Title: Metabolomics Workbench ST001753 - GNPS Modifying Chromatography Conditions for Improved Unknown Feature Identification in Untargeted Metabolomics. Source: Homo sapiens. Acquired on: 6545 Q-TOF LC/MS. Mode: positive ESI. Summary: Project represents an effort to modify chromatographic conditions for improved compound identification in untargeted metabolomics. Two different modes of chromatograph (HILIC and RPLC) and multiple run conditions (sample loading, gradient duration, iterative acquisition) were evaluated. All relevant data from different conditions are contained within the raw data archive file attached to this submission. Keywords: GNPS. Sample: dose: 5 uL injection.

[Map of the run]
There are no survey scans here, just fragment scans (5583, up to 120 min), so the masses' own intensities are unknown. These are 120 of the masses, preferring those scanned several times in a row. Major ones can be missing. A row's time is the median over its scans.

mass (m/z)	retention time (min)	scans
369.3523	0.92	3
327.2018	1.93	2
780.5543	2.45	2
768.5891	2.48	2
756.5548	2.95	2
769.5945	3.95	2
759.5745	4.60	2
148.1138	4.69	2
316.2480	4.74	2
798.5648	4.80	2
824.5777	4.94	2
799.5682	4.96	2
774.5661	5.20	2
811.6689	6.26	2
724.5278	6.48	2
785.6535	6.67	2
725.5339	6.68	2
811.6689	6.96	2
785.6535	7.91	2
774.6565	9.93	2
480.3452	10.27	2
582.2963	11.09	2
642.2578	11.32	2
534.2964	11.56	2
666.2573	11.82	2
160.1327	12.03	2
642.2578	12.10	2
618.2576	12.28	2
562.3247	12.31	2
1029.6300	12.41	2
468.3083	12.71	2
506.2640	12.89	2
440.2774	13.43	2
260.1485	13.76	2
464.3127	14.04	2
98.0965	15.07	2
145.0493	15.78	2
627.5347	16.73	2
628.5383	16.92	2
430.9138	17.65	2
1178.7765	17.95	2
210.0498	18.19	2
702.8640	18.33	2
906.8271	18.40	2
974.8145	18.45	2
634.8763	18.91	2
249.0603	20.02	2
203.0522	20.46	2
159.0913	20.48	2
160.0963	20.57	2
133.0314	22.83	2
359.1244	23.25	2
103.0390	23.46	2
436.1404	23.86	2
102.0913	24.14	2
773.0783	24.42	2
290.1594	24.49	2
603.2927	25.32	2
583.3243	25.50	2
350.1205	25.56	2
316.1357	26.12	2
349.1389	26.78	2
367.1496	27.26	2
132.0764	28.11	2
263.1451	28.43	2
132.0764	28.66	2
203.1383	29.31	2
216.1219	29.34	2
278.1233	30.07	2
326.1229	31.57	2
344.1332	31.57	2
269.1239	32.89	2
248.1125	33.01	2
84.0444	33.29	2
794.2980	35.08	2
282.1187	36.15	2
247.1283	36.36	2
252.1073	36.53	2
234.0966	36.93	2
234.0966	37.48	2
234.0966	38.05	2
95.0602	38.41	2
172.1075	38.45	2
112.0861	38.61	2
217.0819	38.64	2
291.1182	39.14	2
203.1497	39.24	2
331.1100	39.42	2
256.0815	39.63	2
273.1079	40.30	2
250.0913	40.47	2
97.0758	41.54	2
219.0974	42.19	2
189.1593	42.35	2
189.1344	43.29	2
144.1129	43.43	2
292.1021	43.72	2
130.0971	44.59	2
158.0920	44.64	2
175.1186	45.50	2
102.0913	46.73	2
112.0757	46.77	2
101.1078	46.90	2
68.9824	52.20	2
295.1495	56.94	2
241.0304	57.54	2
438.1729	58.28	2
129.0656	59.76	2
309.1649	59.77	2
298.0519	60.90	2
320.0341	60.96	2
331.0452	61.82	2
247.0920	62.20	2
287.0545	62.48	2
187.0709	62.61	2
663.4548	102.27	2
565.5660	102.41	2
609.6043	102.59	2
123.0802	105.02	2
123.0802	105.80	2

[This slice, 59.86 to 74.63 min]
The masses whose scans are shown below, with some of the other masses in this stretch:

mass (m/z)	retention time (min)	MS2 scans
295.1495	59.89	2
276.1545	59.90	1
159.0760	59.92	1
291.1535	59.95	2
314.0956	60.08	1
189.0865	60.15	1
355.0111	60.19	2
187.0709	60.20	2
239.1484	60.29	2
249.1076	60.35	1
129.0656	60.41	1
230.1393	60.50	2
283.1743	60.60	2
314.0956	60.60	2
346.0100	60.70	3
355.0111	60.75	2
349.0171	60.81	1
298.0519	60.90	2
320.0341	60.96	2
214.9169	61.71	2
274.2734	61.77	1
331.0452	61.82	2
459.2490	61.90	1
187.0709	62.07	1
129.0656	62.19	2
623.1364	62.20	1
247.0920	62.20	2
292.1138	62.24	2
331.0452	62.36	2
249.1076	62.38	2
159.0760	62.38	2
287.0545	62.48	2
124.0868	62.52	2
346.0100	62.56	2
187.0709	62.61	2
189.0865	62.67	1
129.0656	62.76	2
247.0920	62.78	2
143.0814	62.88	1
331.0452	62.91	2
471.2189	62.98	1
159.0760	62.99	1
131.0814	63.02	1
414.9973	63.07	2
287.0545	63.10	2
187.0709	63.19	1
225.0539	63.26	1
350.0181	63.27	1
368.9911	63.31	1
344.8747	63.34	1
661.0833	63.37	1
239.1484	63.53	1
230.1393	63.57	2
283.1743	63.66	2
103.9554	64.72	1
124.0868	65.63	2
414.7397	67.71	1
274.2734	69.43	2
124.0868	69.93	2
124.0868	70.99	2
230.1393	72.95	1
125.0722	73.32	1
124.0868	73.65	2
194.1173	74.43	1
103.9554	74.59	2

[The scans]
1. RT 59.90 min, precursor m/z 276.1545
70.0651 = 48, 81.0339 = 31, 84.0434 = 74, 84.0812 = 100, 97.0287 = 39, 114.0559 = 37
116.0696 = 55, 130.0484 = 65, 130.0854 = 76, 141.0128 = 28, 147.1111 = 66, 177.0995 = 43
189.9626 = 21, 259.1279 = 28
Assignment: [M+H]+ of C11H21N3O5; a weak lead is NC(CCCCNC(=O)CCC(N)C(=O)O)C(=O)O or something close to it. Estimated probability 0.66. Likely class: Carboxylic acids and derivatives.
Chance of each structure for C11H21N3O5 [M+H]+: 0.21 NC(CCCCNC(=O)CCC(N)C(=O)O)C(=O)O; 0.21 gamma-Glutamyllysine, NCCCCC(NC(=O)CCC(N)C(=O)O)C(=O)O; 0.07 lysylglutamic acid, NCCCCC(N)C(=O)NC(CCC(=O)O)C(=O)O; 0.51 something else
Peak assignments: m/z 259.1279 C11H19N2O5+ (NH3 lost); m/z 130.0854 C6H12NO2+; m/z 116.0696 C5H10NO2+; m/z 97.0287 C5H5O2+; m/z 84.0812 C5H10N+; m/z 84.0434 C4H6NO+; m/z 81.0339 C5H5O+; m/z 70.0651 C4H8N+

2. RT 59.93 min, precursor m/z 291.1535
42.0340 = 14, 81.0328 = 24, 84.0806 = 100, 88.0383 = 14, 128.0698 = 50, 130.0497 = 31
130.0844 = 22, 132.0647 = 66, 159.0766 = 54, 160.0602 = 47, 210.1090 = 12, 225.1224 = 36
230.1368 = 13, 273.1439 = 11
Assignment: Tentative composition C12H23N2O6+. Estimated probability 0.68.
Peak assignments: m/z 273.1439 C12H21N2O5+ (H2O lost); m/z 225.1224 C11H17N2O3+; m/z 160.0602 C6H10NO4+; m/z 159.0766 C6H11N2O3+; m/z 132.0647 C5H10NO3+; m/z 130.0497 C5H8NO3+; m/z 128.0698 C6H10NO2+; m/z 88.0383 C3H6NO2+; m/z 84.0806 C5H10N+; m/z 81.0328 C5H5O+; m/z 42.0340 C2H4N+

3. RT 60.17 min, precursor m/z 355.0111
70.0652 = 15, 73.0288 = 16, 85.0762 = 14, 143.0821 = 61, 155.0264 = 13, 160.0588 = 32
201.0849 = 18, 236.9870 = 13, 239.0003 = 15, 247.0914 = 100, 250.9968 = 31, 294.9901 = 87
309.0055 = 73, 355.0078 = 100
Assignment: Mass differences fit CH2O2 to 309.0055, C2H4O2 to 294.9901. Small ions: 85.0762 C4H9N2+, 73.0288 C3H5O2+, 70.0652 C4H8N+. Formula: undetermined. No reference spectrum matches.

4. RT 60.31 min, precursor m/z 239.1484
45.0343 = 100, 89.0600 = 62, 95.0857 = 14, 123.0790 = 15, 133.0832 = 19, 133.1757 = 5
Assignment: [M+H]+ of C10H22O6; probably pentaethylene glycol, OCCOCCOCCOCCOCCO or a near isomer. Estimated probability 0.79. Likely class: Organooxygen compounds.
Chance of each structure for C10H22O6 [M+H]+: 0.32 pentaethylene glycol, OCCOCCOCCOCCOCCO; 0.68 something else
Peak assignments: m/z 95.0857 C7H11+; m/z 89.0600 C4H9O2+; m/z 45.0343 C2H5O+

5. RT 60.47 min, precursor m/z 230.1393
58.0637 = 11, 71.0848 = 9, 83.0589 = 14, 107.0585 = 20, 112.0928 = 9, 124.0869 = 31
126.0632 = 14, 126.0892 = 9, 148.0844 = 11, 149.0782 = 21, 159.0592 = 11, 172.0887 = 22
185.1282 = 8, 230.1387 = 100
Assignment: The ion is C12H16N5+. A better scan would help confirm this.

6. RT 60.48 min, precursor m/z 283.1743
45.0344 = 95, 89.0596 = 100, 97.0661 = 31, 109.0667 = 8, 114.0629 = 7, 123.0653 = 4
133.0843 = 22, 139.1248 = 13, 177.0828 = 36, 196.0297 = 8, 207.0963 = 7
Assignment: Tentatively Hexaethylene glycol, OCCOCCOCCOCCOCCOCCO (C12H26O7, [M+H]+). A better scan would help confirm this. Estimated probability 0.52.
Chance of each structure for C12H26O7 [M+H]+: 0.52 Hexaethylene glycol, OCCOCCOCCOCCOCCOCCO; 0.03 CC(OCCOCCO)OC(C)OCCOCCO; 0.45 something else
Peak assignments: m/z 89.0596 C4H9O2+; m/z 45.0344 C2H5O+

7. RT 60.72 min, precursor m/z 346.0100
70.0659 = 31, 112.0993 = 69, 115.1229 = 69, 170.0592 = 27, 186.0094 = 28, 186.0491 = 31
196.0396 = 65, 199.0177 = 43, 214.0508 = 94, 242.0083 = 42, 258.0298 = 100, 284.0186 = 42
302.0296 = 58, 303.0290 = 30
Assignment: Small ions: 115.1229 C6H15N2+, 70.0659 C4H8N+. Often a marker: 70.0659 (proline immonium); isomers are possible. Formula: undetermined. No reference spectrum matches.

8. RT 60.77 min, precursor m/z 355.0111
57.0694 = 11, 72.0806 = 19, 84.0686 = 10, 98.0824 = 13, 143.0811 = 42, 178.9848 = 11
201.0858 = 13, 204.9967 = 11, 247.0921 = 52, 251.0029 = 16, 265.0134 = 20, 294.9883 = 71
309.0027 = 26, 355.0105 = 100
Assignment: Small ions: 143.0811 C6H11N2O2+, 72.0806 C4H10N+, 57.0694 C4H9+. Formula: undetermined. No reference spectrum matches.

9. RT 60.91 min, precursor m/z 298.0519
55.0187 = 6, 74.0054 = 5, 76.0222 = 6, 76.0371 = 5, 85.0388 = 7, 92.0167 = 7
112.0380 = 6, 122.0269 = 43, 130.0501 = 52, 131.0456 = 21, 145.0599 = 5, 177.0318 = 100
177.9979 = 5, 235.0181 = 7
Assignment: [M+H]+ of C8H15N3O5S2; probably Cystinylglycine, NC(CSSCC(N)C(=O)NCC(=O)O)C(=O)O or a near isomer. Estimated probability 0.82. Likely class: Carboxylic acids and derivatives.
Peak assignments: m/z 177.9979 C5H8NO2S2+; m/z 177.0318 C5H9N2O3S+; m/z 145.0599 C5H9N2O3+; m/z 131.0456 C4H7N2O3+; m/z 130.0501 C5H8NO3+; m/z 122.0269 C3H8NO2S+; m/z 92.0167 C2H6NOS+; m/z 85.0388 C3H5N2O+; m/z 76.0222 C2H6NS+; m/z 74.0054 C2H4NS+; m/z 55.0187 C3H3O+

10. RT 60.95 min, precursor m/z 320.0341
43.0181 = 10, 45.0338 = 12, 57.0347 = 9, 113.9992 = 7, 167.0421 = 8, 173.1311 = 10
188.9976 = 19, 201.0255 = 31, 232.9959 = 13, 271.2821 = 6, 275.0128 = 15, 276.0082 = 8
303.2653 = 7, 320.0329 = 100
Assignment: Appears at about the same time as scan 9, and together they fit one molecule, C8H15N3O5S2, as [M+H]+ there and [M+Na]+ here. [M+Na]+ of C8H15N3O5S2; probably Cystinylglycine, NC(CSSCC(N)C(=O)NCC(=O)O)C(=O)O or a near isomer. Estimated probability 0.77. Likely class: Carboxylic acids and derivatives. Another ion of the same compound would help confirm this.
Peak assignments: m/z 320.0329 C8H15N3NaO5S2+ (precursor); m/z 276.0082 C6H11N3NaO4S2+ (C2H4O lost); m/z 275.0128 C7H12N2NaO4S2+ (CH3NO lost); m/z 201.0255 C5H13O4S2+; m/z 167.0421 C5H8N2NaO3+; m/z 113.9992 C2H5NNaOS+; m/z 45.0338 C2H5O+; m/z 43.0181 C2H3O+

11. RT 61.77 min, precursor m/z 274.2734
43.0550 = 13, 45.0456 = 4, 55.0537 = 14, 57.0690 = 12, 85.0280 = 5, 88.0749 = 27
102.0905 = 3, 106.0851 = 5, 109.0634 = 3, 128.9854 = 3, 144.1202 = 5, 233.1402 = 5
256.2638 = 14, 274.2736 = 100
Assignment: Likely formula C16H35NO2 ([M+H]+, ion C16H36NO2+). Estimated probability 0.87.
Chance of each structure: 0.29 Lauryldiethanolamine, CCCCCCCCCCCCN(CCO)CCO as [M+H]+; 0.13 Palmitic acid, CCCCCCCCCCCCCCCC(=O)O as [M+NH4]+; 0.58 something else
Peak assignments: m/z 274.2736 C16H36NO2+ (precursor); m/z 256.2638 C16H34NO+ (H2O lost); m/z 102.0905 C5H12NO+; m/z 88.0749 C4H10NO+; m/z 57.0690 C4H9+; m/z 55.0537 C4H7+; m/z 43.0550 C3H7+

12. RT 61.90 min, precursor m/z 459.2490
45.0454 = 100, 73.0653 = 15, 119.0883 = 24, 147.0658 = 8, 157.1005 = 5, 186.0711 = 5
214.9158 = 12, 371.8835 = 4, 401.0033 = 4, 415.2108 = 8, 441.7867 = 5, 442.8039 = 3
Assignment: Small ions: 157.1005 C12H13+, 73.0653 C4H9O+. Formula: undetermined. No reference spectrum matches.

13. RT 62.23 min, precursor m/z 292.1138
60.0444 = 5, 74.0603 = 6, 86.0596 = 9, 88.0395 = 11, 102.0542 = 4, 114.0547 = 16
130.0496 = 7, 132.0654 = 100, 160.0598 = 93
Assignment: Tentatively NC(=O)CN(CCN(CC(=O)O)CC(=O)O)CC(=O)O (C10H17N3O7, [M+H]+). Estimated probability 0.69. Likely class: Carboxylic acids and derivatives.
Chance of each structure for C10H17N3O7 [M+H]+: 0.69 NC(=O)CN(CCN(CC(=O)O)CC(=O)O)CC(=O)O; 0.31 something else
Peak assignments: m/z 160.0598 C6H10NO4+; m/z 132.0654 C5H10NO3+; m/z 130.0496 C5H8NO3+; m/z 114.0547 C5H8NO2+; m/z 88.0395 C3H6NO2+; m/z 86.0596 C4H8NO+; m/z 74.0603 C3H8NO+; m/z 60.0444 C2H6NO+

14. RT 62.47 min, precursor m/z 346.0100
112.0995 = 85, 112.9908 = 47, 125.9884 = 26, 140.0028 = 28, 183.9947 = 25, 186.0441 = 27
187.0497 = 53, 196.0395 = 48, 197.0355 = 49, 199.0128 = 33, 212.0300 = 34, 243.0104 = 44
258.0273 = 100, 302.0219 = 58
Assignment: Formula: undetermined. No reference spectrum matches.

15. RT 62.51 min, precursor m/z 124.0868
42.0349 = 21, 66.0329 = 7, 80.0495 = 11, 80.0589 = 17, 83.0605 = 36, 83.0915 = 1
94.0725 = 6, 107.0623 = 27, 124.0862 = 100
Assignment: The ion is C6H10N3+. A better scan would help confirm this.

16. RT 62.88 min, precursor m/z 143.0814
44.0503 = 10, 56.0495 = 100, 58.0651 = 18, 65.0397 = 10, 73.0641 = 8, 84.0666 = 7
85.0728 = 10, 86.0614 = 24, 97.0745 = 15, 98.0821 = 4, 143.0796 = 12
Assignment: Likely formula C6H10N2O2 ([M+H]+, ion C6H11N2O2+). A better scan would help confirm this. Estimated probability 0.70.
Peak assignments: m/z 73.0641 C4H9O+ (C2H2N2O lost); m/z 58.0651 C3H8N+ (C3H3NO2 lost); m/z 56.0495 C3H6N+ (C3H5NO2 lost); m/z 44.0503 C2H6N+ (C4H5NO2 lost)

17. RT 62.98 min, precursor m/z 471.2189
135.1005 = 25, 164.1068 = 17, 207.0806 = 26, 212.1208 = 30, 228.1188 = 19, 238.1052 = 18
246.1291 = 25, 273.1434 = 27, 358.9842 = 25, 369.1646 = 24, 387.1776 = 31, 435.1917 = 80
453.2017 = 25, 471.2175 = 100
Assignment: Likely formula C18H34N2O12 ([M+H]+, ion C18H35N2O12+).

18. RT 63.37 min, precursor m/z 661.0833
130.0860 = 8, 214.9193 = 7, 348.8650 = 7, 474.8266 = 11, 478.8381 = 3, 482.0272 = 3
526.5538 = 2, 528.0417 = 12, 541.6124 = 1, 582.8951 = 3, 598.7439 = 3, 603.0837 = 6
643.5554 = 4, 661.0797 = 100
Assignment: Reads as inorganic or metal-containing ion. Estimated probability 0.65.

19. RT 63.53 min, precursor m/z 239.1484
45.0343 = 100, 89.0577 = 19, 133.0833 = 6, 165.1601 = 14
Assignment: [M+H]+ of C10H22O6; probably pentaethylene glycol, OCCOCCOCCOCCOCCO or a near isomer. Estimated probability 0.79. Likely class: Organooxygen compounds.
Chance of each structure for C10H22O6 [M+H]+: 0.33 pentaethylene glycol, OCCOCCOCCOCCOCCO; 0.67 something else
Peak assignments: m/z 45.0343 C2H5O+

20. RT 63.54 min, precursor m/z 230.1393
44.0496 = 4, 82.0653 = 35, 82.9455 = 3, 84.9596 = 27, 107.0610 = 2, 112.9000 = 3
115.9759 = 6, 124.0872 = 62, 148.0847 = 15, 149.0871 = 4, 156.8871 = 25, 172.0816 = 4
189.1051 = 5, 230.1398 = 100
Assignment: Tentative composition C12H16N5+. A better scan would help confirm this. Estimated probability 0.75.
Peak assignments: m/z 230.1398 C12H16N5+ (precursor); m/z 124.0872 C6H10N3+; m/z 82.0653 C5H8N+; m/z 44.0496 C2H6N+

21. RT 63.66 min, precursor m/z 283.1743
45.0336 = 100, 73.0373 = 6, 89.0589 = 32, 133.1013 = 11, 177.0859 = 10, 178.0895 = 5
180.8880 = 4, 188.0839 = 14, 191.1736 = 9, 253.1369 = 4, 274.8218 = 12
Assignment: Likely Hexaethylene glycol, OCCOCCOCCOCCOCCOCCO (C12H26O7, [M+H]+). Estimated probability 0.81. Likely class: Organooxygen compounds. A better scan would help confirm this.
Chance of each structure for C12H26O7 [M+H]+: 0.81 Hexaethylene glycol, OCCOCCOCCOCCOCCOCCO; 0.19 something else
Peak assignments: m/z 133.1013 C10H13+; m/z 89.0589 C4H9O2+ from *CCOCCO; m/z 45.0336 C2H5O+

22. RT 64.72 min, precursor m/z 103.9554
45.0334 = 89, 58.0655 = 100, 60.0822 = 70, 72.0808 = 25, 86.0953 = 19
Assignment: Formula: undetermined. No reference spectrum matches.

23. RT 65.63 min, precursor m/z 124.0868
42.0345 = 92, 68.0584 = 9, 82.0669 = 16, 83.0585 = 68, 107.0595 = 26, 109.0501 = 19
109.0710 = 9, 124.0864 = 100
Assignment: The ion is C6H10N3+. Estimated probability 0.91. Likely class: Organonitrogen compounds. A better scan would help confirm this.
Peak assignments: m/z 124.0864 C6H10N3+ (precursor); m/z 107.0595 C6H7N2+ (NH3 lost); m/z 42.0345 C2H4N+ (C4H6N2 lost)

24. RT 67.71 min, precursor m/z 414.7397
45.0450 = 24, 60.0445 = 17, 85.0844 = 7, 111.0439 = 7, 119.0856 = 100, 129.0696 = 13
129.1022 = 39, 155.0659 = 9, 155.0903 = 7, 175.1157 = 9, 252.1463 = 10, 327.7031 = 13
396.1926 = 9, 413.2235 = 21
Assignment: Small ions: 129.0696 C10H9+, 119.0856 C9H11+, 60.0445 C2H6NO+. Formula: undetermined. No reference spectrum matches.

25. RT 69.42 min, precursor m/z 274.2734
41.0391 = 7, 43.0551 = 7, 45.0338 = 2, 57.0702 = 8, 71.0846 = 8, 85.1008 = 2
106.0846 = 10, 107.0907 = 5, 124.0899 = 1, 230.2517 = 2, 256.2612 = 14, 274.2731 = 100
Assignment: The ion is C16H36NO2+. Estimated probability 0.99.
Peak assignments: m/z 274.2731 C16H36NO2+ (precursor); m/z 85.1008 C6H13+; m/z 71.0846 C5H11+; m/z 57.0702 C4H9+; m/z 45.0338 C2H5O+; m/z 43.0551 C3H7+; m/z 41.0391 C3H5+

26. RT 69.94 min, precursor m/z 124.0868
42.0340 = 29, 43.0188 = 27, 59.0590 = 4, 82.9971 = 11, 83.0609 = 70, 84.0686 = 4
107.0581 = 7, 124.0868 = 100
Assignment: The ion is C6H10N3+. A better scan would help confirm this. Estimated probability 0.96.
Peak assignments: m/z 124.0868 C6H10N3+ (precursor); m/z 83.0609 C4H7N2+ (C2H3N lost); m/z 42.0340 C2H4N+ (C4H6N2 lost)

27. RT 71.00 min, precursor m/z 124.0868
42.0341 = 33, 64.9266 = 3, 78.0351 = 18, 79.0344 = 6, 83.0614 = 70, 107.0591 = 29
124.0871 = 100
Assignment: The ion is C6H10N3+.

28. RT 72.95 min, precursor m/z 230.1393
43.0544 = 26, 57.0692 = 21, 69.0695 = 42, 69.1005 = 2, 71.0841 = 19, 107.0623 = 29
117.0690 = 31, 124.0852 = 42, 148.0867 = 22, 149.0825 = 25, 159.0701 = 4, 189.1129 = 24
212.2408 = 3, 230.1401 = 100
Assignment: Tentative composition C12H16N5+. A better scan would help confirm this. Estimated probability 0.75.
Peak assignments: m/z 230.1401 C12H16N5+ (precursor); m/z 189.1129 C10H13N4+ (C2H3N lost); m/z 149.0825 C7H9N4+ (C5H7N lost); m/z 148.0867 C8H10N3+ (C4H6N2 lost); m/z 117.0690 C9H9+; m/z 69.0695 C5H9+; m/z 57.0692 C4H9+; m/z 43.0544 C3H7+

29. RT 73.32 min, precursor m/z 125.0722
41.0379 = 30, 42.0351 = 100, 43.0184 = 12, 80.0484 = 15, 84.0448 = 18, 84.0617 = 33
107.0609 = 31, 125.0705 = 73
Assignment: Likely formula C6H8N2O ([M+H]+, ion C6H9N2O+).

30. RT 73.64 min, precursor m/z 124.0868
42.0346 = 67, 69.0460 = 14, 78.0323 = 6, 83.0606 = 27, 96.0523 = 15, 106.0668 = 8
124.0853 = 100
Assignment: Small ions: 83.0606 C4H7N2+, 42.0346 C2H4N+. Formula candidates: C6H10N3+ 0.23. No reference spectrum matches.

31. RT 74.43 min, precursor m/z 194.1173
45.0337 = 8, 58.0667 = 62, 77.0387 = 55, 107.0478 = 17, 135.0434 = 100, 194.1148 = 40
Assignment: Tentatively (4-carboxyphenyl)methyl-trimethylazanium, C[N+](C)(C)Cc1ccc(C(=O)O)cc1 (C11H16NO2, [M]+). Estimated probability 0.55.
Chance of each structure for C11H16NO2 [M]+: 0.55 (4-carboxyphenyl)methyl-trimethylazanium, C[N+](C)(C)Cc1ccc(C(=O)O)cc1; 0.06 (3-carboxyphenyl)methyl-trimethylazanium, C[N+](C)(C)Cc1cccc(C(=O)O)c1; 0.39 something else
Peak assignments: m/z 135.0434 C8H7O2+ (C3H9N lost); m/z 77.0387 C6H5+; m/z 45.0337 C2H5O+

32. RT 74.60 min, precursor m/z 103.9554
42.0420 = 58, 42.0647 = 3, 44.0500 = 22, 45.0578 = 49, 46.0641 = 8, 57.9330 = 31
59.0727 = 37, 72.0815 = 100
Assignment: Formula: undetermined. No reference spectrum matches.

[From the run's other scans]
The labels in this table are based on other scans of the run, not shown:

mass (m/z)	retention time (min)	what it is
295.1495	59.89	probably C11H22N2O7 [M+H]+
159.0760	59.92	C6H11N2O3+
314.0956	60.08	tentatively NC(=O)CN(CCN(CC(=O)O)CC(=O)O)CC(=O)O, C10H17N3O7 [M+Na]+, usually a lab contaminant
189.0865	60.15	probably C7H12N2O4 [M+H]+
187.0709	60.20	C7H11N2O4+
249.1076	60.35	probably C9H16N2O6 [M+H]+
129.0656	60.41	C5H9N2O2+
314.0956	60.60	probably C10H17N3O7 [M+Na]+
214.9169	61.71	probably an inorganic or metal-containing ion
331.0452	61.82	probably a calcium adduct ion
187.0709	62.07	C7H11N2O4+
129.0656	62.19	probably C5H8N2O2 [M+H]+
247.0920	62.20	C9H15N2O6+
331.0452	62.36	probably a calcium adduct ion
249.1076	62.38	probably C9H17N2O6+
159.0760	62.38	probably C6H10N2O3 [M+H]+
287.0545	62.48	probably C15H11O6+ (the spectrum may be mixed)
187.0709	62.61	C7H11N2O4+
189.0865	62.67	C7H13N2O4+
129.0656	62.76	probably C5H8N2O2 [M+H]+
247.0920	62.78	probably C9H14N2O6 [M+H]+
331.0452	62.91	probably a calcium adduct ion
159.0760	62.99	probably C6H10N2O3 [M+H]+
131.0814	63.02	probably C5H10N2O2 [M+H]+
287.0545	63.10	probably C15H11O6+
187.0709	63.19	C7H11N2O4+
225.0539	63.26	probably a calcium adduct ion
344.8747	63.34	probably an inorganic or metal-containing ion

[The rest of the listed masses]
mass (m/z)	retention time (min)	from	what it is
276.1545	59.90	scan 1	tentatively NC(CCCCNC(=O)CCC(N)C(=O)O)C(=O)O or an isomer, C11H21N3O5 [M+H]+
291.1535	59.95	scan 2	tentatively C12H23N2O6+
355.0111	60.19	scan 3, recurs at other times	not assigned (perhaps background, or a peak's tail)
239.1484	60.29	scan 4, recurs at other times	likely pentaethylene glycol or an isomer, C10H22O6 [M+H]+, usually a lab contaminant (perhaps background, or a peak's tail)
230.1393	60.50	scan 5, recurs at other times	probably C12H16N5+ (perhaps background, or a peak's tail)
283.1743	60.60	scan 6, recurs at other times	tentatively Hexaethylene glycol, C12H26O7 [M+H]+, usually a lab contaminant (perhaps background, or a peak's tail)
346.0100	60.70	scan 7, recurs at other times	not assigned (perhaps background, or a peak's tail)
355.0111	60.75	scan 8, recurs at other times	not assigned (perhaps background, or a peak's tail)
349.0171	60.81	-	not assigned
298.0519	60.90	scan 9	likely Cystinylglycine or an isomer, C8H15N3O5S2 [M+H]+
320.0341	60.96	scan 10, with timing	probably [M+Na]+ of the molecule that gives 298.0519 (likely Cystinylglycine or an isomer)
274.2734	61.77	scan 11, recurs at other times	probably C16H35NO2 [M+H]+ (perhaps background, or a peak's tail)
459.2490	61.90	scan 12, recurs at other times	not assigned (perhaps background, or a peak's tail)
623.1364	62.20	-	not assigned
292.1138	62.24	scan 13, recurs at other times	tentatively NC(=O)CN(CCN(CC(=O)O)CC(=O)O)CC(=O)O, C10H17N3O7 [M+H]+, usually a lab contaminant (perhaps background, or a peak's tail)
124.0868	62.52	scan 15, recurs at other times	probably C6H10N3+ (perhaps background, or a peak's tail)
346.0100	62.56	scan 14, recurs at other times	not assigned (perhaps background, or a peak's tail)
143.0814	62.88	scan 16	probably C6H10N2O2 [M+H]+
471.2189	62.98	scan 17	probably C18H34N2O12 [M+H]+
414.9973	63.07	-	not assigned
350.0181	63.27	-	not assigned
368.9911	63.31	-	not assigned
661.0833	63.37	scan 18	probably an inorganic or metal-containing ion
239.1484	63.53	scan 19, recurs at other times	likely pentaethylene glycol or an isomer, C10H22O6 [M+H]+, usually a lab contaminant (perhaps background, or a peak's tail)
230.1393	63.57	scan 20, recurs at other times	tentatively C12H16N5+ (perhaps background, or a peak's tail)
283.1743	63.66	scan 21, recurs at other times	likely Hexaethylene glycol, C12H26O7 [M+H]+, usually a lab contaminant (perhaps background, or a peak's tail)
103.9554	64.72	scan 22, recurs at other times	not assigned (perhaps background, or a peak's tail)
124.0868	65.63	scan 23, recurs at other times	probably C6H10N3+ (perhaps background, or a peak's tail)
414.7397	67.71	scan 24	not assigned
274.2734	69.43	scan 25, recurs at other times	C16H36NO2+ (perhaps background, or a peak's tail)
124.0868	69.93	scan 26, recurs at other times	probably C6H10N3+ (perhaps background, or a peak's tail)
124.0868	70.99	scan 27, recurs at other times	probably C6H10N3+ (perhaps background, or a peak's tail)
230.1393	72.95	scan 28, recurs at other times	tentatively C12H16N5+ (perhaps background, or a peak's tail)
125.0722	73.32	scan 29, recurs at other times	probably C6H8N2O [M+H]+ (perhaps background, or a peak's tail)
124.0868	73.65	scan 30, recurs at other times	not assigned (perhaps background, or a peak's tail)
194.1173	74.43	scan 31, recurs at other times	tentatively (4-carboxyphenyl)methyl-trimethylazanium, C11H16NO2 [M]+, usually a lab contaminant (perhaps background, or a peak's tail)
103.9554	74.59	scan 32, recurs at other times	not assigned (perhaps background, or a peak's tail)

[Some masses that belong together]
- At 60.90 min, 2 masses probably come from one molecule, likely Cystinylglycine or an isomer (C8H15N3O5S2): 298.0519 [M+H]+ and 320.0341 [M+Na]+.